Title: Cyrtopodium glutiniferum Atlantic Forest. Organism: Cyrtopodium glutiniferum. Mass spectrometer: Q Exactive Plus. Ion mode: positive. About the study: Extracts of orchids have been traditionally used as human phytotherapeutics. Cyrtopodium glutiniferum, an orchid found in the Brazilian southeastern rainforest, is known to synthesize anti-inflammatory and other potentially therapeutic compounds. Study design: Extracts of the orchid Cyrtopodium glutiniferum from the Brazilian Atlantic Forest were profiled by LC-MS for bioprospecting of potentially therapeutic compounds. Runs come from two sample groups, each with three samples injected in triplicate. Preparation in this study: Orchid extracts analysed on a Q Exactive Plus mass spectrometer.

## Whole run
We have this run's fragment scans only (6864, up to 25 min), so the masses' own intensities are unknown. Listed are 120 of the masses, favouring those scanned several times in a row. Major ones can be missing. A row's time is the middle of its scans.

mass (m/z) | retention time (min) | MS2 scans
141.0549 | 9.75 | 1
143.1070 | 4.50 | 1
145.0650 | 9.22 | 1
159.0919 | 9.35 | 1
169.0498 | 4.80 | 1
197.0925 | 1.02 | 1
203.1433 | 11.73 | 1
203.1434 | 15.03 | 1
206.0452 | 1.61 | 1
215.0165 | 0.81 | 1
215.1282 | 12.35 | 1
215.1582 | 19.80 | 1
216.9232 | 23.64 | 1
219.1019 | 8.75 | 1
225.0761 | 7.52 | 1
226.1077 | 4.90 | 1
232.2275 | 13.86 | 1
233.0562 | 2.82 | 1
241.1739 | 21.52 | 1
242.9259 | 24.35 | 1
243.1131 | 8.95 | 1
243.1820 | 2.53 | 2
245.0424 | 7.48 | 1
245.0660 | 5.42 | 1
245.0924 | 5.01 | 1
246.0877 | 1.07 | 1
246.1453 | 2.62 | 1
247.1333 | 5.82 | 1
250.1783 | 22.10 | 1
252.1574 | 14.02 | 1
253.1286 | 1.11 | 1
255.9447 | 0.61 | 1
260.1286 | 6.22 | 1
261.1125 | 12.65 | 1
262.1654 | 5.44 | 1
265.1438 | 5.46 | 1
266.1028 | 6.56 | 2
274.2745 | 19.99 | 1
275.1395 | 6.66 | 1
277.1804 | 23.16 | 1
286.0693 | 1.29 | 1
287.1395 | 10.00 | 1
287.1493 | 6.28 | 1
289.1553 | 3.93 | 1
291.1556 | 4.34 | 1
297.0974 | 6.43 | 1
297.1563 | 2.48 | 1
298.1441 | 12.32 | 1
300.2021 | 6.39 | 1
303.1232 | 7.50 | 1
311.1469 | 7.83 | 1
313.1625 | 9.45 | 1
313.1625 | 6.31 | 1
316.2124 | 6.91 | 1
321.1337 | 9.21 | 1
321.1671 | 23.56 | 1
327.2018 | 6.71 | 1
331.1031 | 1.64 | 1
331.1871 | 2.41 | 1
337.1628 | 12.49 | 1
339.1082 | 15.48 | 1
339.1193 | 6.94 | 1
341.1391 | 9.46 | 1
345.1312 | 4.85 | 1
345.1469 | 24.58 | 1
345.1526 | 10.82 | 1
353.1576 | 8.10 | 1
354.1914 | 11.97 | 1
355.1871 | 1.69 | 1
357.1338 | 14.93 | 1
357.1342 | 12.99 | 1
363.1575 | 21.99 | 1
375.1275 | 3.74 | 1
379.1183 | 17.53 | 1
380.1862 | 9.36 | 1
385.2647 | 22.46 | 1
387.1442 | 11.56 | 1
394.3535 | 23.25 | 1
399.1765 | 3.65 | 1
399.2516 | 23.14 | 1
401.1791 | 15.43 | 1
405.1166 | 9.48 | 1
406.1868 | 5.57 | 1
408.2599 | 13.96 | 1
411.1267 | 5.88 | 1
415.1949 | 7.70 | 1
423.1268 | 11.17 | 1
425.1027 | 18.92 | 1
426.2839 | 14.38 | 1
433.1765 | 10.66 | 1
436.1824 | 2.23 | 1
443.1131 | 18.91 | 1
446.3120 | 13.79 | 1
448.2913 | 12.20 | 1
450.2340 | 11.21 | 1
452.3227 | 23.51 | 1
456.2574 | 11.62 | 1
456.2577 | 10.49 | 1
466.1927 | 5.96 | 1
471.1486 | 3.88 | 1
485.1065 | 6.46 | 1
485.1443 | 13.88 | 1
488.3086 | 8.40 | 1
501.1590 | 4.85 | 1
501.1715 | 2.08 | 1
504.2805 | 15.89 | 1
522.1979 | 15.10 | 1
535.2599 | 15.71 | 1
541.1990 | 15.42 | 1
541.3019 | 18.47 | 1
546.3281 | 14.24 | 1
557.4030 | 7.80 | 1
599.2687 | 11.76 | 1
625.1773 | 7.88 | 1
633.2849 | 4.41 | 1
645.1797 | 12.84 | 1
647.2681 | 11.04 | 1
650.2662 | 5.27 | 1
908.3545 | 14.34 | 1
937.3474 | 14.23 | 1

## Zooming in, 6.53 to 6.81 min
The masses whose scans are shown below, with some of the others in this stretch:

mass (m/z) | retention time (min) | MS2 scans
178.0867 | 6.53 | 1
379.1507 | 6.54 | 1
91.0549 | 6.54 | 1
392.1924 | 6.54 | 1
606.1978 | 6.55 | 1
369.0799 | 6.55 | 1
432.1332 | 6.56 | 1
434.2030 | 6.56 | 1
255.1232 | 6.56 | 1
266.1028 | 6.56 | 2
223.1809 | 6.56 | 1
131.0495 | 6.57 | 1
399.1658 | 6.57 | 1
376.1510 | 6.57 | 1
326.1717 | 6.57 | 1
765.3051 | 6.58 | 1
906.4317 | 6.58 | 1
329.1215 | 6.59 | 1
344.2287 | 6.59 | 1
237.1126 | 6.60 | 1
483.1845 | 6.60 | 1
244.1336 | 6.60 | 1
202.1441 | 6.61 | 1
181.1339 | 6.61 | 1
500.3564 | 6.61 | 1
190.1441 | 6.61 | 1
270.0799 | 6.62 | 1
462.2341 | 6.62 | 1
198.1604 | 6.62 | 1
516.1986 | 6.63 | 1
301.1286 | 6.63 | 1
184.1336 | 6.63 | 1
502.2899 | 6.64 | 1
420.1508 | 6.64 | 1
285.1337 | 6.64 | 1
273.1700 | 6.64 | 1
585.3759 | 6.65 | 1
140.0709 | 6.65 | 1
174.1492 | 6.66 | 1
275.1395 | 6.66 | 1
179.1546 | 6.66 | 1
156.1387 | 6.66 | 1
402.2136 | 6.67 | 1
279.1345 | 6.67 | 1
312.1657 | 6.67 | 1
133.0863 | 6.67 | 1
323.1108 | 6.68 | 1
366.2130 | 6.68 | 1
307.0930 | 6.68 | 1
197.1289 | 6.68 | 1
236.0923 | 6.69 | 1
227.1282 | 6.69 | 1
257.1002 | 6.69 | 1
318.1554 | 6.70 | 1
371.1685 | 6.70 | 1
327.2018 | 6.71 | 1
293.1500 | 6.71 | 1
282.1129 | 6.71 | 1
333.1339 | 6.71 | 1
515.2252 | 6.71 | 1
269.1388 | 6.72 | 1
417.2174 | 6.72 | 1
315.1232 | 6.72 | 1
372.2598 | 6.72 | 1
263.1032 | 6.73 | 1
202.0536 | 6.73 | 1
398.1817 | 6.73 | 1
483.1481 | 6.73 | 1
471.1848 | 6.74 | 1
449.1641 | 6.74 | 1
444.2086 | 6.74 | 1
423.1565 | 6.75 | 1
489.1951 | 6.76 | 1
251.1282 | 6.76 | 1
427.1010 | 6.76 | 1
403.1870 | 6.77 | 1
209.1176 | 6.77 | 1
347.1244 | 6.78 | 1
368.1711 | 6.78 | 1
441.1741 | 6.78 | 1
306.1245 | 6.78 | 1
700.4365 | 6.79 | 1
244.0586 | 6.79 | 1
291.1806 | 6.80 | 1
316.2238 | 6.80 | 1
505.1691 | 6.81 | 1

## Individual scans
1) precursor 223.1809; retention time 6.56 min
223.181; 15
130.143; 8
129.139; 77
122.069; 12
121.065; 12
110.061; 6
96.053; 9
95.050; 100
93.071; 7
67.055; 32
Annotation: Likely formula C13H22N2O ([M+H]+, ion C13H23N2O+). Confidence 0.95.
Structure candidates for C13H22N2O [M+H]+, most likely first: Nigragillin, CC=CC=CC(=O)N1CC(C)N(C)CC1C (0.28); 1-(2,4,6-trimethylpiperazin-1-yl)hexa-2,4-dien-1-one, CC=CC=CC(=O)N1C(C)CN(C)CC1C (0.10); not listed (0.62)
Peak formulas, by exact mass: m/z 67.055 C5H7+; m/z 93.071 C7H9+; m/z 95.050 C6H7O+; m/z 110.061 C6H8NO+; m/z 121.065 C8H9O+; m/z 129.139 C7H17N2+; m/z 223.181 C13H23N2O+ (precursor)

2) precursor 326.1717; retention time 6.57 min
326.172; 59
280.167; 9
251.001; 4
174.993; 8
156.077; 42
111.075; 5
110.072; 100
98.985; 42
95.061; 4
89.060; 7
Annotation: Likely formula C15H23N3O5 ([M+H]+, ion C15H24N3O5+). Confidence 1.00. Class: Carboxylic acids and derivatives.
Structure candidates for C15H23N3O5 [M+H]+, most likely first: O=C(O)CCCCCCCC(=O)NC(Cc1cnc[nH]1)C(=O)O (in silico) (0.13); not listed (0.87)
Peak formulas, by exact mass: m/z 89.060 C4H9O2+; m/z 95.061 C5H7N2+; m/z 110.072 C5H8N3+; m/z 156.077 C6H10N3O2+; m/z 280.167 C14H22N3O3+; m/z 326.172 C15H24N3O5+ (precursor)

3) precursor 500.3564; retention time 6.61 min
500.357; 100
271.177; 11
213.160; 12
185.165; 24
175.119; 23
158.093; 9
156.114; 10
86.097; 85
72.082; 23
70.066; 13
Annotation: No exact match. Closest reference: leucylleucylarginine, CC(C)CC(N)C(=O)NC(CC(C)C)C(=O)NC(CCCN=C(N)N)C(=O)O ([M+H]+ 401.2871), shifted by +99.0684 (+C5H9NO). Ion C23H46N7O5+, neutral C23H45N7O5. The formula is firmer than the structure.
Peak formulas, by exact mass: m/z 70.066 C4H8N+; m/z 72.082 C4H10N+; m/z 86.097 C5H12N+; m/z 156.114 C7H14N3O+; m/z 158.093 C6H12N3O2+; m/z 175.119 C6H15N4O2+; m/z 185.165 C10H21N2O+; m/z 271.177 C12H23N4O3+; m/z 500.357 C23H46N7O5+ (precursor)

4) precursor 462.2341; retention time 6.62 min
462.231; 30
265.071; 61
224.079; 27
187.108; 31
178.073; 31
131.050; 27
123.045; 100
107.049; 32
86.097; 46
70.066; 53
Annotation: Small ions: 123.045 C7H7O2+, 107.049 C7H7O+, 86.097 C5H12N+, 70.066 C4H8N+.

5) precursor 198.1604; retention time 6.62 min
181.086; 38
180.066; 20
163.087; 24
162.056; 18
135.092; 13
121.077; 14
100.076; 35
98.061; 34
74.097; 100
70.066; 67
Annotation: Ion formula C10H20N3O+; adduct and structure open. This ion alone may not settle the call. Confidence 0.92.
Peak formulas, by exact mass: m/z 70.066 C4H8N+; m/z 74.097 C4H12N+; m/z 98.061 C5H8NO+; m/z 100.076 C5H10NO+; m/z 121.077 C7H9N2+; m/z 135.092 C8H11N2+

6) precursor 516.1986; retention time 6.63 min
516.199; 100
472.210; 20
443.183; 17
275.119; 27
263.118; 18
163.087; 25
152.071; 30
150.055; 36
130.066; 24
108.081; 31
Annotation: Likely formula C25H29N3O9 ([M+H]+, ion C25H30N3O9+). Confidence 0.85.
Structure candidates for C25H29N3O9 [M+H]+, most likely first: Cc1ncc(COC2OC(CO)C(O)C(O)C2O)c(C2NC(C(=O)O)Cc3c2[nH]c2ccccc32)c1O (in silico) (0.21); not listed (0.79)
Peak formulas, by exact mass: m/z 108.081 C7H10N+; m/z 130.066 C9H8N+; m/z 150.055 C8H8NO2+; m/z 152.071 C8H10NO2+; m/z 163.087 C9H11N2O+; m/z 263.118 C17H15N2O+; m/z 275.119 C18H15N2O+; m/z 443.183 C23H27N2O7+; m/z 472.210 C24H30N3O7+; m/z 516.199 C25H30N3O9+ (precursor)

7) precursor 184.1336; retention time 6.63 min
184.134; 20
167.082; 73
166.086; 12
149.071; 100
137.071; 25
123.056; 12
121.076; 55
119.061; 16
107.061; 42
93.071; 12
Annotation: Likely formula C10H14O2 ([M+NH4]+, ion C10H18NO2+). Much of the strong signal is not assigned to this ion.

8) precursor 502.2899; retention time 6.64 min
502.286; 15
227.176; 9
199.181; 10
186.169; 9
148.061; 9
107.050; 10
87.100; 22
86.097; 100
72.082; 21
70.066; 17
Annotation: Likely formula C22H39N5O8 ([M+H]+, ion C22H40N5O8+). A better scan would help confirm this. Confidence 0.77.
Peak formulas, by exact mass: m/z 70.066 C4H8N+; m/z 72.082 C4H10N+; m/z 86.097 C5H12N+; m/z 107.050 C7H7O+; m/z 148.061 C5H10NO4+; m/z 199.181 C11H23N2O+; m/z 227.176 C12H23N2O2+; m/z 502.286 C22H40N5O8+ (precursor)

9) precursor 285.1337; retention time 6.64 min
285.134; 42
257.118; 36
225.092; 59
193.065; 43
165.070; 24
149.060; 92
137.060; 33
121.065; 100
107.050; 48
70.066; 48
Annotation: Small ions: 137.060 C8H9O2+, 121.065 C8H9O+, 107.050 C7H7O+.

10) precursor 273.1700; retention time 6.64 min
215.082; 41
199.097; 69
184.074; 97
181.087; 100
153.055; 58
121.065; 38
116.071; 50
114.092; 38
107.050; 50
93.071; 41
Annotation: Small ions: 114.092 C6H12NO+, 93.071 C7H9+.

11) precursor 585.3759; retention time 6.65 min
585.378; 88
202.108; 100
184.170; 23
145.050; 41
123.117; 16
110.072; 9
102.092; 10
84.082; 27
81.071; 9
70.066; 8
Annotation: Ion formula probably C30H53N2O9+. Confidence 0.78.
Peak formulas, by exact mass: m/z 70.066 C4H8N+; m/z 81.071 C6H9+; m/z 84.082 C5H10N+; m/z 102.092 C5H12NO+; m/z 123.117 C9H15+; m/z 145.050 C6H9O4+; m/z 184.170 C11H22NO+; m/z 202.108 C9H16NO4+; m/z 585.378 C30H53N2O9+ (precursor)

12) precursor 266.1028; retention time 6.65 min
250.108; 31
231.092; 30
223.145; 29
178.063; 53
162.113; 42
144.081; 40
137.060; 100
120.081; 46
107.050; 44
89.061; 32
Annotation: Likely formula C13H15NO5 ([M+H]+, ion C13H16NO5+). Confidence 0.80.
Peak formulas, by exact mass: m/z 89.061 C4H9O2+; m/z 107.050 C7H7O+; m/z 120.081 C8H10N+; m/z 137.060 C8H9O2+; m/z 144.081 C10H10N+; m/z 178.063 C10H10O3+•

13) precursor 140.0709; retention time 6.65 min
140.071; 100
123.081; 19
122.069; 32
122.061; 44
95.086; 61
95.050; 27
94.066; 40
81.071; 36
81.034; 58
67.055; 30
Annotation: Ion formula C7H10NO2+; adduct and structure open. Confidence 0.99.
Peak formulas, by exact mass: m/z 67.055 C5H7+; m/z 81.034 C5H5O+; m/z 81.071 C6H9+; m/z 94.066 C6H8N+; m/z 95.050 C6H7O+; m/z 122.061 C7H8NO+; m/z 140.071 C7H10NO2+ (precursor)

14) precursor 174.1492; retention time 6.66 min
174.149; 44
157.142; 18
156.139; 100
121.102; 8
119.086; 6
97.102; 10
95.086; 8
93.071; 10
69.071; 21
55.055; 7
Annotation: [M+H]+ of C9H19NO2; best candidate, uncertain: 9-aminononanoic acid, NCCCCCCCCC(=O)O. Confidence 0.67.
Structure candidates for C9H19NO2 [M+H]+, most likely first: 9-aminononanoic acid, NCCCCCCCCC(=O)O (0.67); not listed (0.33)
Peak formulas, by exact mass: m/z 55.055 C4H7+; m/z 69.071 C5H9+; m/z 93.071 C7H9+; m/z 95.086 C7H11+; m/z 97.102 C7H13+; m/z 121.102 C9H13+; m/z 156.139 C9H18NO+; m/z 174.149 C9H20NO2+ (precursor)

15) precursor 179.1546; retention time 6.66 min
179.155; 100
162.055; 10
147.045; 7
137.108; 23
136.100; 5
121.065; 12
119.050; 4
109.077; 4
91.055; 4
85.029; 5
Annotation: Likely formula C11H18N2 ([M+H]+, ion C11H19N2+).

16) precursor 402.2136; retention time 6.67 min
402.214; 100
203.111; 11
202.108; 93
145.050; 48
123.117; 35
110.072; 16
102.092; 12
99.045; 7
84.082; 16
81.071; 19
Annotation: Likely formula C19H31NO8 ([M+H]+, ion C19H32NO8+). Confidence 0.95. Class: Carboxylic acids and derivatives.
Structure candidates for C19H31NO8 [M+H]+, most likely first: CC1(C)CC(OC(=O)CCC(=O)O)CC(C)(C)N1CCOC(=O)CCC(=O)O (in silico) (0.22); not listed (0.78)
Peak formulas, by exact mass: m/z 81.071 C6H9+; m/z 84.082 C5H10N+; m/z 99.045 C5H7O2+; m/z 102.092 C5H12NO+; m/z 123.117 C9H15+; m/z 145.050 C6H9O4+; m/z 202.108 C9H16NO4+; m/z 402.214 C19H32NO8+ (precursor)

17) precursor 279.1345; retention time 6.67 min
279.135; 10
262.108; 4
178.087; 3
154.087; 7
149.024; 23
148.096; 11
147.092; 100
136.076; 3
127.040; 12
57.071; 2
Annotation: [M+H]+ of C14H18N2O4; best candidate, uncertain: alpha-ribazole, Cc1cc2ncn(C3OC(CO)C(O)C3O)c2cc1C. Confidence 0.59.
Structure candidates for C14H18N2O4 [M+H]+, most likely first: alpha-ribazole, Cc1cc2ncn(C3OC(CO)C(O)C3O)c2cc1C (0.59); not listed (0.41)
Peak formulas, by exact mass: m/z 127.040 C6H7O3+; m/z 147.092 C9H11N2+; m/z 149.024 C8H5O3+; m/z 154.087 C8H12NO2+; m/z 279.135 C14H19N2O4+ (precursor)

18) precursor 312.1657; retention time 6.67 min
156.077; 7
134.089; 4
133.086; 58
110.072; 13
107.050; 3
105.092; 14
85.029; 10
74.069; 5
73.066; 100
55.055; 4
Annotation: Likely formula C12H22O8 ([M+NH4]+, ion C12H26NO8+). Confidence 0.88.
Peak formulas, by exact mass: m/z 55.055 C4H7+; m/z 73.066 C4H9O+; m/z 85.029 C4H5O2+; m/z 105.092 C5H13O2+; m/z 133.086 C6H13O3+

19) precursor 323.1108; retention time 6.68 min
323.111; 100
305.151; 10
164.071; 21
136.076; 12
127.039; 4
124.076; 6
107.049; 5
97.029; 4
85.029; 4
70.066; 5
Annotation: Small ions: 136.076 C8H10NO+, 127.039 C6H7O3+, 124.076 C7H10NO+, 107.049 C7H7O+, 97.029 C5H5O2+, 85.029 C4H5O2+, 70.066 C4H8N+.

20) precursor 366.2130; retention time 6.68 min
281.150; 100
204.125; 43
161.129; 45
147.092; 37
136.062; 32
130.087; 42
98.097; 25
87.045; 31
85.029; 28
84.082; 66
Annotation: Ion formula probably C16H32NO8+. This ion alone may not settle the call. Confidence 0.70.
Peak formulas, by exact mass: m/z 84.082 C5H10N+; m/z 85.029 C4H5O2+; m/z 87.045 C4H7O2+; m/z 98.097 C6H12N+; m/z 130.087 C6H12NO2+; m/z 204.125 C9H18NO4+

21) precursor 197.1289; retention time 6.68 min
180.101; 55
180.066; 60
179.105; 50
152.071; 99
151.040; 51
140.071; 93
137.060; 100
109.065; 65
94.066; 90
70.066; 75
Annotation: Likely formula C10H16N2O2 ([M+H]+, ion C10H17N2O2+). Confidence 0.78.
Peak formulas, by exact mass: m/z 70.066 C4H8N+; m/z 94.066 C6H8N+; m/z 109.065 C7H9O+; m/z 137.060 C8H9O2+; m/z 140.071 C7H10NO2+; m/z 152.071 C8H10NO2+

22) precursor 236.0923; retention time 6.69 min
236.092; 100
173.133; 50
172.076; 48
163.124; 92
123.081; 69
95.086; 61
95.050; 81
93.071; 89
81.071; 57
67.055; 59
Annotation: Ion formula C12H14NO4+; adduct and structure open. Confidence 0.99.
Peak formulas, by exact mass: m/z 67.055 C5H7+; m/z 81.071 C6H9+; m/z 93.071 C7H9+; m/z 95.050 C6H7O+; m/z 95.086 C7H11+; m/z 123.081 C8H11O+; m/z 172.076 C11H10NO+; m/z 236.092 C12H14NO4+ (precursor)

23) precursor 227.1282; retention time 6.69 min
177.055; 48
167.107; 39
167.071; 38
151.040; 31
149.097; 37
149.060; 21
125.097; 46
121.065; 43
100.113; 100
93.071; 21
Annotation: Likely formula C12H18O4 ([M+H]+, ion C12H19O4+). Confidence 0.74.
Peak formulas, by exact mass: m/z 93.071 C7H9+; m/z 121.065 C8H9O+; m/z 125.097 C8H13O+; m/z 149.060 C9H9O2+; m/z 149.097 C10H13O+; m/z 167.071 C9H11O3+; m/z 167.107 C10H15O2+

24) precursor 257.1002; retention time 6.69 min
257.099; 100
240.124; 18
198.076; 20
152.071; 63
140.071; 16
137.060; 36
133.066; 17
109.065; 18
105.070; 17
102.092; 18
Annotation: Small ions: 152.071 C8H10NO2+, 140.071 C7H10NO2+, 105.070 C8H9+, 102.092 C5H12NO+.

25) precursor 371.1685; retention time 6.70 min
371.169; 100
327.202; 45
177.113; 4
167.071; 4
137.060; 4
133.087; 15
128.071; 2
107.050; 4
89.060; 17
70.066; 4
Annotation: Ion formula probably C16H28NaO8+. This ion alone may not settle the call.

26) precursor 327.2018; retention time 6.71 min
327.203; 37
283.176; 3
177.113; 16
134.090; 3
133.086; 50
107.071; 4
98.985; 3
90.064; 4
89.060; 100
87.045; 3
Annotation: Ion formula C14H31O8+; adduct and structure open. Confidence 1.00.
Peak formulas, by exact mass: m/z 89.060 C4H9O2+; m/z 133.086 C6H13O3+; m/z 177.113 C8H17O4+; m/z 327.203 C14H31O8+ (precursor)

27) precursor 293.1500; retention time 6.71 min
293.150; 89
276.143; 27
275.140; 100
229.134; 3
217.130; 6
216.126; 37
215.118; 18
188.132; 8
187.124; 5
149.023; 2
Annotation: Likely formula C15H20N2O4 ([M+H]+, ion C15H21N2O4+). Confidence 0.83.
Peak formulas, by exact mass: m/z 187.124 C12H15N2+; m/z 215.118 C13H15N2O+; m/z 216.126 C13H16N2O+•; m/z 275.140 C15H19N2O3+; m/z 293.150 C15H21N2O4+ (precursor)

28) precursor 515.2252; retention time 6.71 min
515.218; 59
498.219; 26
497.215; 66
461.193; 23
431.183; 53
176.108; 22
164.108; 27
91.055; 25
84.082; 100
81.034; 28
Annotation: Ranked ion formulas (unconfirmed): C23H35N2O11+ 0.52. If right, neutral C23H34N2O11, [M+H]+. If C23H35N2O11+: assigned ions: 497.215 C23H33N2O10+, 461.193 C23H29N2O8+, 431.183 C22H27N2O7+, 176.108 C11H14NO+, 164.108 C10H14NO+, 91.055 C7H7+, 84.082 C5H10N+, 81.034 C5H5O+.

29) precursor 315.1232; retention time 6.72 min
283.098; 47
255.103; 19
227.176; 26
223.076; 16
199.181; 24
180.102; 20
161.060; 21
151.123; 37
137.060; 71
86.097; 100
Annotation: Mass differences fit CH4O to 283.098, C2H4O2 to 255.103. Small ions: 86.097 C5H12N+.

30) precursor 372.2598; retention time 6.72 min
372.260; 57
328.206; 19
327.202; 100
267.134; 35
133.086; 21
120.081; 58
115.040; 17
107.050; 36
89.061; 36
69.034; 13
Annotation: Mass differences fit C2H7N to 327.202. Small ions: 133.086 C6H13O3+, 120.081 C8H10N+, 115.040 C5H7O3+, 107.050 C7H7O+, 89.061 C4H9O2+.

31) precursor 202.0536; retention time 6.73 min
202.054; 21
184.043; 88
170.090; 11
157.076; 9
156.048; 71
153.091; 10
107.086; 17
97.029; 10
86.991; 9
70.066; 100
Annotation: Likely formula C8H11NO3S ([M+H]+, ion C8H12NO3S+). Confidence 0.77.
Peak formulas, by exact mass: m/z 70.066 C4H8N+; m/z 86.991 C3H3OS+; m/z 97.029 C5H5O2+; m/z 107.086 C8H11+; m/z 156.048 C7H10NOS+; m/z 184.043 C8H10NO2S+; m/z 202.054 C8H12NO3S+ (precursor)

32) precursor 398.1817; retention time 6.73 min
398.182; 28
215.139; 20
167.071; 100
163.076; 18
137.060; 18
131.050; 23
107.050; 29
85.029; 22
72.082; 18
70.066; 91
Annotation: Small ions: 107.050 C7H7O+, 85.029 C4H5O2+, 72.082 C4H10N+.

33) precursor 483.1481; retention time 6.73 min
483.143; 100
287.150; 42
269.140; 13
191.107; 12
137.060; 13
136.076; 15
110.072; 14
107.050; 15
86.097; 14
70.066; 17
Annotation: Small ions: 136.076 C8H10NO+, 110.072 C5H8N3+, 107.050 C7H7O+, 86.097 C5H12N+, 70.066 C4H8N+.

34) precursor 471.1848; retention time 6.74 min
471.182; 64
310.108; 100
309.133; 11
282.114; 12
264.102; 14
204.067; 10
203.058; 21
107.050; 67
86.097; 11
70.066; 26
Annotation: Mass differences fit C6H10O5 to 309.133. Small ions: 107.050 C7H7O+, 86.097 C5H12N+.

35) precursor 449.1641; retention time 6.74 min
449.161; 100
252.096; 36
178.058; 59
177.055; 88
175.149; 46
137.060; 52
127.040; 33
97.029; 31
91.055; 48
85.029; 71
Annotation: Small ions: 137.060 C8H9O2+, 127.040 C6H7O3+, 97.029 C5H5O2+, 91.055 C7H7+, 85.029 C4H5O2+.

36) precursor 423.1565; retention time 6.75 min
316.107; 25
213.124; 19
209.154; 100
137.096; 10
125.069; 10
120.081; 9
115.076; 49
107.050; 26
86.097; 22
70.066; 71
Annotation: Small ions: 120.081 C8H10N+, 115.076 C6H11O2+, 107.050 C7H7O+, 86.097 C5H12N+.

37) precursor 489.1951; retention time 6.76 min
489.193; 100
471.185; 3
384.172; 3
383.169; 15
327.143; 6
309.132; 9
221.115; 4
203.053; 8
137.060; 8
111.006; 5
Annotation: Mass differences fit C6H10O5 to 327.143, C6H12O6 to 309.132.

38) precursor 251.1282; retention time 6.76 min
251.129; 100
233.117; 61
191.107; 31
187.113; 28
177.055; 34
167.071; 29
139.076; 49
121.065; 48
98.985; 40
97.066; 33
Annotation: Ion formula C14H19O4+; adduct and structure open. Confidence 0.99.
Peak formulas, by exact mass: m/z 97.066 C6H9O+; m/z 121.065 C8H9O+; m/z 139.076 C8H11O2+; m/z 167.071 C9H11O3+; m/z 177.055 C10H9O3+; m/z 187.113 C13H15O+; m/z 191.107 C12H15O2+; m/z 251.129 C14H19O4+ (precursor)

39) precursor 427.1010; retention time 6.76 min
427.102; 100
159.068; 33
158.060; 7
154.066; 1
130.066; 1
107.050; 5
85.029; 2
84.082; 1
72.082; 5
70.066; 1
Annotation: Ion formula probably C17H24KO10+. This ion alone may not settle the call.

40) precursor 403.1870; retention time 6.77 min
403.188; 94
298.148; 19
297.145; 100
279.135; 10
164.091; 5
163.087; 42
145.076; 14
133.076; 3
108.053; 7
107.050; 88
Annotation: Ranked ion formulas (unconfirmed): C21H27N2O6+ 0.84. If right, neutral C21H26N2O6, [M+H]+. If C21H27N2O6+: assigned product ions: 297.145 C14H21N2O5+, 279.135 C14H19N2O4+, 163.087 C9H11N2O+, 145.076 C9H9N2+, 107.050 C7H7O+.

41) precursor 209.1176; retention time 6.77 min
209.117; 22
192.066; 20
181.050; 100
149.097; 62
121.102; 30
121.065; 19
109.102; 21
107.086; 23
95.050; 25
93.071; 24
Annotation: Ion formula C12H17O3+; adduct and structure open. Confidence 1.00.
Peak formulas, by exact mass: m/z 93.071 C7H9+; m/z 95.050 C6H7O+; m/z 107.086 C8H11+; m/z 109.102 C8H13+; m/z 121.065 C8H9O+; m/z 121.102 C9H13+; m/z 149.097 C10H13O+; m/z 209.117 C12H17O3+ (precursor)

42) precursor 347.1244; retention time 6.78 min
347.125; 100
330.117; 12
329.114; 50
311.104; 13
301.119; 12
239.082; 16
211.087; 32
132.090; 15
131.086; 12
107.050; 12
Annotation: Likely formula C17H18N2O6 ([M+H]+, ion C17H19N2O6+). Confidence 0.99.
Peak formulas, by exact mass: m/z 107.050 C7H7O+; m/z 131.086 C10H11+; m/z 211.087 C13H11N2O+; m/z 239.082 C14H11N2O2+; m/z 301.119 C16H17N2O4+; m/z 311.104 C17H15N2O4+; m/z 329.114 C17H17N2O5+; m/z 347.125 C17H19N2O6+ (precursor)

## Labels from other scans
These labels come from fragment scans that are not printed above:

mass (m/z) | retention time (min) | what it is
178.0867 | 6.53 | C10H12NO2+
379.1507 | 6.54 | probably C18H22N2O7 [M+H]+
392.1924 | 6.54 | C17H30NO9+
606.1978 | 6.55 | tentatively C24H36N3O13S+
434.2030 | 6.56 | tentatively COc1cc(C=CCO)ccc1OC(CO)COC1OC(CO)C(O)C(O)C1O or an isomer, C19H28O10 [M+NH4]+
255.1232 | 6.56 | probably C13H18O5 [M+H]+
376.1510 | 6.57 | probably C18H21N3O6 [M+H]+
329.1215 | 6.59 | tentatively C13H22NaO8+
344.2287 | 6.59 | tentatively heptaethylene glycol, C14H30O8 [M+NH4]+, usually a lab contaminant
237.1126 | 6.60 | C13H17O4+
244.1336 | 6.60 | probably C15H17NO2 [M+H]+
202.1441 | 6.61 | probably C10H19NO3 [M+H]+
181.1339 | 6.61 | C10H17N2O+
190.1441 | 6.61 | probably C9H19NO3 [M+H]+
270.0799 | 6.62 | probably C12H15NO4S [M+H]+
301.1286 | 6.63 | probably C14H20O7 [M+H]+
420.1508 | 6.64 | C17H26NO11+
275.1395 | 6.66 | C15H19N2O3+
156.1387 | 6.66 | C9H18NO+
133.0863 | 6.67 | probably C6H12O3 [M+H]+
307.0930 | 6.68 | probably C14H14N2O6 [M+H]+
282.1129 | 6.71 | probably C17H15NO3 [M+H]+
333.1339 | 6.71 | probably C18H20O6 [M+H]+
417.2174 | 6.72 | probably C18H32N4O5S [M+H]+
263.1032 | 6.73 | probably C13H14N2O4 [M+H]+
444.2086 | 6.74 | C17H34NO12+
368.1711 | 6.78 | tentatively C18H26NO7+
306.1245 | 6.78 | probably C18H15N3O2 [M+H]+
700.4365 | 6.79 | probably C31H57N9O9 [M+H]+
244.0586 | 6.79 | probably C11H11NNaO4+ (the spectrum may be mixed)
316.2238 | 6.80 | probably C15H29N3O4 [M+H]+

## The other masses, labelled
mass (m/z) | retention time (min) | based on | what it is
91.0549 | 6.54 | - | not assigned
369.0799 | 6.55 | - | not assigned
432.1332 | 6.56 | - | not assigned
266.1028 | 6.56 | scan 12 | probably C13H15NO5 [M+H]+
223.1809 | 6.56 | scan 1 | probably C13H22N2O [M+H]+
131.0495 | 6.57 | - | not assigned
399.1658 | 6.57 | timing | probably [M+H-H2O]+ of the molecule that gives 434.2030 (tentatively COc1cc(C=CCO)ccc1OC(CO)COC1OC(CO)C(O)C(O)C1O or an isomer)
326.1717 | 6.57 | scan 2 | probably C15H23N3O5 [M+H]+
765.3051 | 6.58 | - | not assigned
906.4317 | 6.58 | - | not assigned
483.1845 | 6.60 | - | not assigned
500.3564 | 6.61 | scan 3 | probably C23H45N7O5 [M+H]+
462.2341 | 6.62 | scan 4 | not assigned
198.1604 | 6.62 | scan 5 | probably C10H20N3O+
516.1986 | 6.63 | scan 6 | probably C25H29N3O9 [M+H]+
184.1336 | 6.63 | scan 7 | probably C10H14O2 [M+NH4]+ (the spectrum may be mixed)
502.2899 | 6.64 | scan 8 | probably C22H39N5O8 [M+H]+
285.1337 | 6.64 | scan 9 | not assigned
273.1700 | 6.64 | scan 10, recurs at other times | not assigned (perhaps background, or a peak's tail)
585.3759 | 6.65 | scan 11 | tentatively C30H53N2O9+
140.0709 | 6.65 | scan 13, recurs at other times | C7H10NO2+ (perhaps background, or a peak's tail)
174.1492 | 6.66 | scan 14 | tentatively 9-aminononanoic acid, C9H19NO2 [M+H]+
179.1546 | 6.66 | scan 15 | probably C11H18N2 [M+H]+
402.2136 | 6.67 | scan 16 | probably C19H31NO8 [M+H]+
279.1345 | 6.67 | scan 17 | tentatively alpha-ribazole, C14H18N2O4 [M+H]+
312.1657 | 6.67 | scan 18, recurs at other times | probably C12H22O8 [M+NH4]+ (perhaps background, or a peak's tail)
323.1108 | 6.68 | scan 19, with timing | probably [M+Na]+ of the molecule that gives 301.1286 (C14H20O7)
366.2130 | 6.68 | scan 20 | tentatively C16H32NO8+
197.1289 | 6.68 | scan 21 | probably C10H16N2O2 [M+H]+
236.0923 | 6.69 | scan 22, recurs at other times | C12H14NO4+ (perhaps background, or a peak's tail)
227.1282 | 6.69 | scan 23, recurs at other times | probably C12H18O4 [M+H]+ (perhaps background, or a peak's tail)
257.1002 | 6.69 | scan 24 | not assigned
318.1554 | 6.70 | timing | probably [M+NH4]+ of the molecule that gives 301.1286 (C14H20O7)
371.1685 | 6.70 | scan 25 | tentatively C16H28NaO8+
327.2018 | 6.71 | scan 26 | C14H31O8+
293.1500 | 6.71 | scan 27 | probably C15H20N2O4 [M+H]+
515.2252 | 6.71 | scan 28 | not assigned
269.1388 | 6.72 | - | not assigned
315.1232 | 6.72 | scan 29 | not assigned
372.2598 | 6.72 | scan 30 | not assigned
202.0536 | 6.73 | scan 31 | probably C8H11NO3S [M+H]+
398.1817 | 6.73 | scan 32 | not assigned
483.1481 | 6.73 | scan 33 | not assigned
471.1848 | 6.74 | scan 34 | not assigned
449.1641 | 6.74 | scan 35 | not assigned
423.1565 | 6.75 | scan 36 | not assigned
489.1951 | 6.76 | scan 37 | not assigned
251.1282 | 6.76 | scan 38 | C14H19O4+
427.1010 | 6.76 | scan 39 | tentatively C17H24KO10+
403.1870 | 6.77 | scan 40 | not assigned
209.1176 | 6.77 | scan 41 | C12H17O3+
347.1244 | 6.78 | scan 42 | probably C17H18N2O6 [M+H]+
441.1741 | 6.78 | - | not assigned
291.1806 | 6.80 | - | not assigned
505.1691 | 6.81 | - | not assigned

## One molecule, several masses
- At 6.56 min, 2 masses probably come from one molecule, tentatively COc1cc(C=CCO)ccc1OC(CO)COC1OC(CO)C(O)C(O)C1O or an isomer (C19H28O10): 434.2030 [M+NH4]+ and 399.1658 [M+H-H2O]+.
- At 6.63 min, 3 masses probably come from one molecule, C14H20O7: 301.1286 [M+H]+, 323.1108 [M+Na]+ and 318.1554 [M+NH4]+.